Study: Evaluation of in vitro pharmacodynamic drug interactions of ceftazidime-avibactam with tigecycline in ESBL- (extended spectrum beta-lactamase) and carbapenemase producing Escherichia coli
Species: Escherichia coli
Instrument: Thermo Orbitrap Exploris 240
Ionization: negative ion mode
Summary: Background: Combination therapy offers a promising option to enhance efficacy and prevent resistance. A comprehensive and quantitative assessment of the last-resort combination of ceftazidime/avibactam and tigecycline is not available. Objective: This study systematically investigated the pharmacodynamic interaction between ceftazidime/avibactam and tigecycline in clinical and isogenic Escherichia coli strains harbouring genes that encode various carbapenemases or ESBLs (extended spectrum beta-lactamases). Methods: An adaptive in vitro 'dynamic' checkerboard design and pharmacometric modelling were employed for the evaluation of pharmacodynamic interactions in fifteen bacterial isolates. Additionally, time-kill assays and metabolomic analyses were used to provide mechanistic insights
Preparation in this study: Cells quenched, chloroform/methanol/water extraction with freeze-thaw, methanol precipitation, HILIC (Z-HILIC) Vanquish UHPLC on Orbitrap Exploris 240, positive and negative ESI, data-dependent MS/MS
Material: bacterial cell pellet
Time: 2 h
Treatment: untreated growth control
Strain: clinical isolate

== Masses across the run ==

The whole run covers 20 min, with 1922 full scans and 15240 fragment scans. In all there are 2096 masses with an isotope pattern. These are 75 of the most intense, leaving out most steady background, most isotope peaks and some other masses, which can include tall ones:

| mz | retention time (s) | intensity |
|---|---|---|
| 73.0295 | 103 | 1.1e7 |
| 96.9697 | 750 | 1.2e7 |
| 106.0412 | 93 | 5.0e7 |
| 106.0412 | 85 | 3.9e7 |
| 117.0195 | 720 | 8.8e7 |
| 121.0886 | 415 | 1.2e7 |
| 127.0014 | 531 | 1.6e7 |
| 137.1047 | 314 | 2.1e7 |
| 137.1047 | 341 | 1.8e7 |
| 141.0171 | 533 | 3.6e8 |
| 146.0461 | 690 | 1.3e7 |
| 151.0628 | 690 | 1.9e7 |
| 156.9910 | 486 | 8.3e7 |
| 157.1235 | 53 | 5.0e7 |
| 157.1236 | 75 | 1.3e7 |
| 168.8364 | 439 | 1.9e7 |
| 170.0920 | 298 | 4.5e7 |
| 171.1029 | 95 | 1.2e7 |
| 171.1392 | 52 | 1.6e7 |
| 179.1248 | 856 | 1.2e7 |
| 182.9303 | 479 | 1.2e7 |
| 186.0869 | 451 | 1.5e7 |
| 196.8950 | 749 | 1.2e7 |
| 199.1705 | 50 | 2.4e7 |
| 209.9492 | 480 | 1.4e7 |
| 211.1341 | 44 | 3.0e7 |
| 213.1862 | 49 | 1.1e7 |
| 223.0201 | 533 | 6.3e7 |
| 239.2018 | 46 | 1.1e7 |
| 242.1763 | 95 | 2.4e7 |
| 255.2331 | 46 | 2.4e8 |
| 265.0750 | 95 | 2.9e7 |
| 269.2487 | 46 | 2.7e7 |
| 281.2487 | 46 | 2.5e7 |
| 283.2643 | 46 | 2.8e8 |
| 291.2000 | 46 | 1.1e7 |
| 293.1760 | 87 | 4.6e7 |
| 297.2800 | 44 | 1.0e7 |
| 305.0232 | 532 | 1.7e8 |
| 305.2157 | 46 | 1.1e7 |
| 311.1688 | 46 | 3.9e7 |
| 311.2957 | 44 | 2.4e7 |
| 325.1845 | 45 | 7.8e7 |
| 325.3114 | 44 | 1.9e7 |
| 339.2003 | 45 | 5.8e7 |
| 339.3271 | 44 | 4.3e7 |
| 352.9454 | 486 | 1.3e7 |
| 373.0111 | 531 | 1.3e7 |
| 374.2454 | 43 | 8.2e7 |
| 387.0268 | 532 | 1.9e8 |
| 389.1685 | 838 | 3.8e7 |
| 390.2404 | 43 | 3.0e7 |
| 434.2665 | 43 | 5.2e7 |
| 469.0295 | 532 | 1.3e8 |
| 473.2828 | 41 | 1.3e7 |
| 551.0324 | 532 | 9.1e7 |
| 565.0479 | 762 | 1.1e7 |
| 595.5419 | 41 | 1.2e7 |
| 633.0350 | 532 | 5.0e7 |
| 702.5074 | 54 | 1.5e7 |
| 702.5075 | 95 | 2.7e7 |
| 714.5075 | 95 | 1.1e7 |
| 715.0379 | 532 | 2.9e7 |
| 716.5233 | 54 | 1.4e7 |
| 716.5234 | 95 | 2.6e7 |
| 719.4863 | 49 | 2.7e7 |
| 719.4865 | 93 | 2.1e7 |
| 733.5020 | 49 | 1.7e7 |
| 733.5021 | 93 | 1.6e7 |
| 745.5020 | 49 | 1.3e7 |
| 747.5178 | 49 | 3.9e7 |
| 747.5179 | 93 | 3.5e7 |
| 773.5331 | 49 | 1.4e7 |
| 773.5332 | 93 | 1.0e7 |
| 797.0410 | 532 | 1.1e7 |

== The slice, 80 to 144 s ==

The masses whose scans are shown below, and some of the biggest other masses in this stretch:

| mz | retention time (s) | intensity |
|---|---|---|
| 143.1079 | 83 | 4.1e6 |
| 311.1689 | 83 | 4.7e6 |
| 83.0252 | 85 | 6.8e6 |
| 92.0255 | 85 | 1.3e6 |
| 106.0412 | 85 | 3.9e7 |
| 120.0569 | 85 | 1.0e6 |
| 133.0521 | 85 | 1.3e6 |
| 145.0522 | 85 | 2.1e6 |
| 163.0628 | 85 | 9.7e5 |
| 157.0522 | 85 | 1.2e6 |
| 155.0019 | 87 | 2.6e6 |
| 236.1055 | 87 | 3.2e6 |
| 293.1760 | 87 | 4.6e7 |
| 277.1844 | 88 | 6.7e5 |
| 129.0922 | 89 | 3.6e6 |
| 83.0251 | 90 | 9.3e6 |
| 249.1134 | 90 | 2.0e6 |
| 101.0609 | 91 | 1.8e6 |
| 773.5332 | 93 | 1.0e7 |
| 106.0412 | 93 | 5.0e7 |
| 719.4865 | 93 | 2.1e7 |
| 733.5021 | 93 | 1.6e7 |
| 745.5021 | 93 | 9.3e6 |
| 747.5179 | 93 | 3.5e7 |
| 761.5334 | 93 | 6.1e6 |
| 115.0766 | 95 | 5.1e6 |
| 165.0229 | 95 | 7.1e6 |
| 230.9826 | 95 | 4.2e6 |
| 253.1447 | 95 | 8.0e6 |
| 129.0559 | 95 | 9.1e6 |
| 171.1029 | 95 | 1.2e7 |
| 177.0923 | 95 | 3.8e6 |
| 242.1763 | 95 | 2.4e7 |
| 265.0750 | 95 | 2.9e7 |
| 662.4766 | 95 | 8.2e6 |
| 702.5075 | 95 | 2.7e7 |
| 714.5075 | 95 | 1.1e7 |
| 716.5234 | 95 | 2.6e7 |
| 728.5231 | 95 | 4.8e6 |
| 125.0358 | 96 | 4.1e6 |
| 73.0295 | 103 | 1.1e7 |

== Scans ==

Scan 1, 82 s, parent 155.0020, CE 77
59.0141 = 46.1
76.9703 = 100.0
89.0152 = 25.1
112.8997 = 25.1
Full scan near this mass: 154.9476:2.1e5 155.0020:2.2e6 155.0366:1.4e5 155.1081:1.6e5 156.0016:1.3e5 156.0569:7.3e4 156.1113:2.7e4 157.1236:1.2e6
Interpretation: Composition C3H7O5S-; not identified further.
Annotated peaks:
59.0141 C2H3O2-
76.9703 CHO2S-
Candidates for C3H8O5S [M-H]-, with the chance of each:
21% methyl 2,2-dihydroxyethanesulfonate, COS(=O)(=O)CC(O)O
4% methyl 1,2-dihydroxyethanesulfonate, COS(=O)(=O)C(O)CO
4% 2-hydroxypropan-2-yl hydrogen sulfate, CC(C)(O)OS(=O)(=O)O
71% not listed

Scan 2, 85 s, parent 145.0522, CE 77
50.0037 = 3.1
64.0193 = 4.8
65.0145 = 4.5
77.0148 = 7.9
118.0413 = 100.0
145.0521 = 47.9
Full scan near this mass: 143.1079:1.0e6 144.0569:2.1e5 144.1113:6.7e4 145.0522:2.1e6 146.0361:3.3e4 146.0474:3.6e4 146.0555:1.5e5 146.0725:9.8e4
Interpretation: Likely formula C7H6N4 ([M-H]-, ion C7H5N4-).
Annotated peaks:
64.0193 C4H2N-
65.0145 C3HN2-
77.0148 C4HN2-
118.0413 C6H4N3-
145.0521 C7H5N4- (precursor)

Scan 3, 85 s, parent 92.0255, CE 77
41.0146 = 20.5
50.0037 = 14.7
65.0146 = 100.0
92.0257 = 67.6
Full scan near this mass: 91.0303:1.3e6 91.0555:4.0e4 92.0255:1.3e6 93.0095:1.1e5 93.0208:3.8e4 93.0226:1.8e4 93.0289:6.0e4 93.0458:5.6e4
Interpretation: Likely formula C4H3N3 ([M-H]-, ion C4H2N3-).
Annotated peaks:
50.0037 C3N-
65.0146 C3HN2-
92.0257 C4H2N3- (precursor)

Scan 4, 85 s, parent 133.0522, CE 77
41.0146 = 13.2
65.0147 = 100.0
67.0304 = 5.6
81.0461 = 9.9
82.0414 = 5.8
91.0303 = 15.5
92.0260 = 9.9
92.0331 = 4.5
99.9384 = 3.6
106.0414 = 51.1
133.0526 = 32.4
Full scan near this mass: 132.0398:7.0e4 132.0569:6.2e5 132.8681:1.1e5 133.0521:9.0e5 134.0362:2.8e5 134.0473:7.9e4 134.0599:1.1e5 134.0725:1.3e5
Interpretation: Composition C6H5N4-; not identified further.
Annotated peaks:
65.0147 C3HN2-
67.0304 C3H3N2-
91.0303 C5H3N2-
92.0260 C4H2N3-
106.0414 C5H4N3-
133.0526 C6H5N4- (precursor)

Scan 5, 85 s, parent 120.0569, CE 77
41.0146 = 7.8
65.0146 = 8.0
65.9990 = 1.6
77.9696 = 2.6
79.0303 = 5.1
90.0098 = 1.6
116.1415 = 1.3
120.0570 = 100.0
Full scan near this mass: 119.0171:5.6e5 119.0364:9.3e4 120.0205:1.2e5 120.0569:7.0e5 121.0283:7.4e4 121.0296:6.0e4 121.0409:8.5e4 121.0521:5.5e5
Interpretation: Likely formula C6H7N3 ([M-H]-, ion C6H6N3-).
Annotated peaks:
65.0146 C3HN2-
79.0303 C4H3N2-
90.0098 C4N3-
120.0570 C6H6N3- (precursor)
Candidates for C6H7N3 [M-H]-, with the chance of each:
7% 2,5-dimethyl-1H-imidazole-4-carbonitrile, Cc1nc(C#N)c(C)[nH]1
6% 3,5-dimethyl-1H-pyrazole-4-carbonitrile, Cc1n[nH]c(C)c1C#N
87% not listed

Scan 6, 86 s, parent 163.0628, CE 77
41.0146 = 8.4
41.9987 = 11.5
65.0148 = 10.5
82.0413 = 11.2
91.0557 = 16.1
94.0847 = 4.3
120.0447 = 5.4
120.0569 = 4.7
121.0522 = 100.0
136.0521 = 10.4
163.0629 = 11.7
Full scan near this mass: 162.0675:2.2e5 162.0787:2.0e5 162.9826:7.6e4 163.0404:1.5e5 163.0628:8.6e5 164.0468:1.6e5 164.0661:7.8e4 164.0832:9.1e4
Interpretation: Likely formula C7H8N4O ([M-H]-, ion C7H7N4O-).
Annotated peaks:
41.9987 CNO-
65.0148 C3HN2-
82.0413 C3H4N3-
120.0569 C6H6N3-
121.0522 C5H5N4-
136.0521 C6H6N3O-
163.0629 C7H7N4O- (precursor)
Candidates for C7H8N4O [M-H]-, with the chance of each:
14% 2,5-dimethyl-1H-[1,2,4]triazolo[1,5-a]pyrimidin-7-one, Cc1cc(=O)n2[nH]c(C)nc2n1
3% 2-amino-5-methyl-6H-pyrazolo[1,5-a]pyrimidin-7-one, CC1=Nc2cc(N)nn2C(=O)C1
83% not listed

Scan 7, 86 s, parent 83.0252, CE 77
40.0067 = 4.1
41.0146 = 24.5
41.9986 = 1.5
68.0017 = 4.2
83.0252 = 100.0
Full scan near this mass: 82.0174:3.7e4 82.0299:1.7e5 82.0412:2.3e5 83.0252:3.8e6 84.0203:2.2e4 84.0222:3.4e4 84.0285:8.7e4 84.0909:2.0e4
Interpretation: Likely formula C3H4N2O ([M-H]-, ion C3H3N2O-).
Annotated peaks:
41.9986 CNO-
68.0017 C2N2O-•
83.0252 C3H3N2O- (precursor)
Candidates for C3H4N2O [M-H]-, with the chance of each:
43% N-cyanoacetamide, CC(=O)NC#N
57% not listed

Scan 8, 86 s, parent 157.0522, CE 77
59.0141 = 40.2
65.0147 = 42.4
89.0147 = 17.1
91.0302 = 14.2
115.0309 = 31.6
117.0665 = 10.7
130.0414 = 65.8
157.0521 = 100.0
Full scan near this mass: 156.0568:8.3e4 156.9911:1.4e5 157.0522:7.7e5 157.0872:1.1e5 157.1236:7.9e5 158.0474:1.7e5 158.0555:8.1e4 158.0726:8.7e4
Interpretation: Likely formula C8H6N4 ([M-H]-, ion C8H5N4-).
Annotated peaks:
65.0147 C3HN2-
91.0302 C5H3N2-
130.0414 C7H4N3-
157.0521 C8H5N4- (precursor)
Candidates for C8H6N4 [M-H]-, with the chance of each:
5% [3-(cyanoamino)phenyl]cyanamide, N#CNc1cccc(NC#N)c1
5% [2-(cyanoamino)phenyl]cyanamide, N#CNc1ccccc1NC#N
5% quinoxaline-2,3-diimine, N=C1N=c2ccccc2=NC1=N
4% [4-(cyanoamino)phenyl]cyanamide, N#CNc1ccc(NC#N)cc1
81% not listed

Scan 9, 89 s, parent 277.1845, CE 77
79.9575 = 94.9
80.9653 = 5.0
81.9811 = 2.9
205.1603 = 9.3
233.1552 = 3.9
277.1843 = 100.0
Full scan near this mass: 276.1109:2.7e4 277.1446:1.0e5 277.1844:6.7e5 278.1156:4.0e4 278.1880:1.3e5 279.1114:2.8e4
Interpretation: Likely formula C14H30O3S ([M-H]-, ion C14H29O3S-). Class: Organic sulfonic acids and derivatives.
Annotated peaks:
80.9653 HO3S-
205.1603 C14H21O-
277.1843 C14H29O3S- (precursor)
Candidates for C14H30O3S [M-H]-, with the chance of each:
46% tetradecane-1-sulfonic acid, CCCCCCCCCCCCCCS(=O)(=O)O
3% tetradecane-6-sulfonic acid, CCCCCCCCC(CCCCC)S(=O)(=O)O
3% tetradecane-5-sulfonic acid, CCCCCCCCCC(CCCC)S(=O)(=O)O
48% not listed

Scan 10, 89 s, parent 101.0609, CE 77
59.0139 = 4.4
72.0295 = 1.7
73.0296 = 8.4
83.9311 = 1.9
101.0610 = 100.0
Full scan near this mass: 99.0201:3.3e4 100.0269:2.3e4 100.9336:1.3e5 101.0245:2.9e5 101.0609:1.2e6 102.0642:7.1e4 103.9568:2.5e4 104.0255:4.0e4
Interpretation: Likely formula C5H10O2 ([M-H]-, ion C5H9O2-).
Annotated peaks:
59.0139 C2H3O2-
73.0296 C3H5O2-
101.0610 C5H9O2- (precursor)
Candidates for C5H10O2 [M-H]-, with the chance of each:
17% Pivalic acid, CC(C)(C)C(=O)O
14% Ethyl propionate, CCOC(=O)CC
14% 2-methylbutanoate, CCC(C)C(=O)O
12% 2-methylcyclobutane-1,1-diol, CC1CCC1(O)O
43% not listed

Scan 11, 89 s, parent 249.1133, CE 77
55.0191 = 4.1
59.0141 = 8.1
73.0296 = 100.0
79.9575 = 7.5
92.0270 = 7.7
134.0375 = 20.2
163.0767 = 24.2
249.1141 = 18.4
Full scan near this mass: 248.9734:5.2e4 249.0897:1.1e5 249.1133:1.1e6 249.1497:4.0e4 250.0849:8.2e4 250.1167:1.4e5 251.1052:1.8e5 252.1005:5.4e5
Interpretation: Likely formula C14H18O4 ([M-H]-, ion C14H17O4-).
Annotated peaks:
55.0191 C3H3O-
59.0141 C2H3O2-
73.0296 C3H5O2-
134.0375 C8H6O2-•
163.0767 C10H11O2-
249.1141 C14H17O4- (precursor)
Candidates for C14H18O4 [M-H]-, with the chance of each:
13% CCOc1ccc(C(=O)CCC(C)C(=O)O)cc1 (in silico)
87% not listed

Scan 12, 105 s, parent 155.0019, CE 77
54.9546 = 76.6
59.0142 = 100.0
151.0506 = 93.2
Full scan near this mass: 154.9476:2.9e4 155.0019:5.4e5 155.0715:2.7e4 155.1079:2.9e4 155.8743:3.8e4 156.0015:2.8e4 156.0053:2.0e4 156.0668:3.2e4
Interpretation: Best ion formula, uncertain: C3H7O5S-.

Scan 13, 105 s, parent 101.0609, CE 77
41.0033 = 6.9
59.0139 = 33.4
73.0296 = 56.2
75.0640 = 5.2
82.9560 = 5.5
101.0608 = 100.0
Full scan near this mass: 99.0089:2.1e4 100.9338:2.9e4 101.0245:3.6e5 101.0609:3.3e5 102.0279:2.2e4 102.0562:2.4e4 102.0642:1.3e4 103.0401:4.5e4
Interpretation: Likely formula C5H10O2 ([M-H]-, ion C5H9O2-). The spectrum may be mixed.
Annotated peaks:
41.0033 C2HO-
59.0139 C2H3O2-
73.0296 C3H5O2-
101.0608 C5H9O2- (precursor)
Candidates for C5H10O2 [M-H]-, with the chance of each:
16% 2-methylcyclobutane-1,1-diol, CC1CCC1(O)O
3% Ethyl propionate, CCOC(=O)CC
81% not listed

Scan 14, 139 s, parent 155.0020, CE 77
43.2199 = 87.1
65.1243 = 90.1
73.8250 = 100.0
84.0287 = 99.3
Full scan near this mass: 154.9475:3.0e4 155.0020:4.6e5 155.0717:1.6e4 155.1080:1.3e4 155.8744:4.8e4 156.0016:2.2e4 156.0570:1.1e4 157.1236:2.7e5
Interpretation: Best ion formula, uncertain: C3H7O5S-. A better scan would help confirm this. Much of the strong signal is not assigned to this ion.

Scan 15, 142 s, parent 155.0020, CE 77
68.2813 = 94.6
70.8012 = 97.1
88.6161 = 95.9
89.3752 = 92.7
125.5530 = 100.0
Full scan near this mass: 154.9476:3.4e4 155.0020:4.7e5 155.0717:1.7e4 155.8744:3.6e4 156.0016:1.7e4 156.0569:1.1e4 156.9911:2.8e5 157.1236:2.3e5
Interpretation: Best ion formula, uncertain: C3H7O5S-. A better scan would help confirm this. Much of the strong signal is not assigned to this ion.

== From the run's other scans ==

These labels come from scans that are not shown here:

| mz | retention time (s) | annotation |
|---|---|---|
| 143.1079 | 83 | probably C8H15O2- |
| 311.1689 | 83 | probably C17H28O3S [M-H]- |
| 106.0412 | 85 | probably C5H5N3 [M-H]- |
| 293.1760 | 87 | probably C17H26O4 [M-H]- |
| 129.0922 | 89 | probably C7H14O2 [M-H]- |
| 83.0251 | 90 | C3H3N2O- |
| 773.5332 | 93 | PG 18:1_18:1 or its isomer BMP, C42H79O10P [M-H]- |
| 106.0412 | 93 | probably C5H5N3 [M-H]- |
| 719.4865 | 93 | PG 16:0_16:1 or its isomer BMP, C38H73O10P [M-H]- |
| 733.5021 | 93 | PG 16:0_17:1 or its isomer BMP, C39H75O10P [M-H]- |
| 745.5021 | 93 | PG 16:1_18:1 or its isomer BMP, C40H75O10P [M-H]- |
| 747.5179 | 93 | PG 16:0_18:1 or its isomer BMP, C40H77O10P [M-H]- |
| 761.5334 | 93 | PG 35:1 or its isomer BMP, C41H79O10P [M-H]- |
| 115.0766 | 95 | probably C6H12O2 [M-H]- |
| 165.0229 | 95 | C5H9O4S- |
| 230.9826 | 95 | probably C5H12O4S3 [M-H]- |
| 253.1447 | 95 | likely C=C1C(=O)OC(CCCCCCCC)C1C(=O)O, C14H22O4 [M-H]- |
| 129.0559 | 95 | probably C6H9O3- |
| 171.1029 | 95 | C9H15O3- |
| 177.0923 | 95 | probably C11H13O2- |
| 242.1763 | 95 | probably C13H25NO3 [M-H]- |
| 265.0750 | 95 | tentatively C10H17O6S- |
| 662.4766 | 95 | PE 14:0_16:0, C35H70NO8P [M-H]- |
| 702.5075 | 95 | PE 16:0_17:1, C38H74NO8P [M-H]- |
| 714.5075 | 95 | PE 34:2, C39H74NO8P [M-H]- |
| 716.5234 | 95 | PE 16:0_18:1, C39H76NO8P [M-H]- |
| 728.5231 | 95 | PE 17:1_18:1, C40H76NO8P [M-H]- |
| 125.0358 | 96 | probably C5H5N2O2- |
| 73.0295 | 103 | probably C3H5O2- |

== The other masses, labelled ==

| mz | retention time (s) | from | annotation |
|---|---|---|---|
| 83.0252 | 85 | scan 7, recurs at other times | probably C3H4N2O [M-H]- (perhaps background, or a peak's tail) |
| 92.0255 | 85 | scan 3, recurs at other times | probably C4H3N3 [M-H]- (perhaps background, or a peak's tail) |
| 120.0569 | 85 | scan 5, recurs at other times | probably C6H7N3 [M-H]- (perhaps background, or a peak's tail) |
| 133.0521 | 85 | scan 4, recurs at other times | C6H5N4- (perhaps background, or a peak's tail) |
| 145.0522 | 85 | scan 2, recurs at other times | probably C7H6N4 [M-H]- (perhaps background, or a peak's tail) |
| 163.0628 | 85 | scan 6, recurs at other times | probably C7H8N4O [M-H]- (perhaps background, or a peak's tail) |
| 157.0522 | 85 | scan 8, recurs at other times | probably C8H6N4 [M-H]- (perhaps background, or a peak's tail) |
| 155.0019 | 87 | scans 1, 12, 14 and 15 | C3H7O5S- |
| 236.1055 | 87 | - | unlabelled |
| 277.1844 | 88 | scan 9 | probably C14H30O3S [M-H]- |
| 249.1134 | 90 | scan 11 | probably C14H18O4 [M-H]- |
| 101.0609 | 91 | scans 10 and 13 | probably C5H10O2 [M-H]- |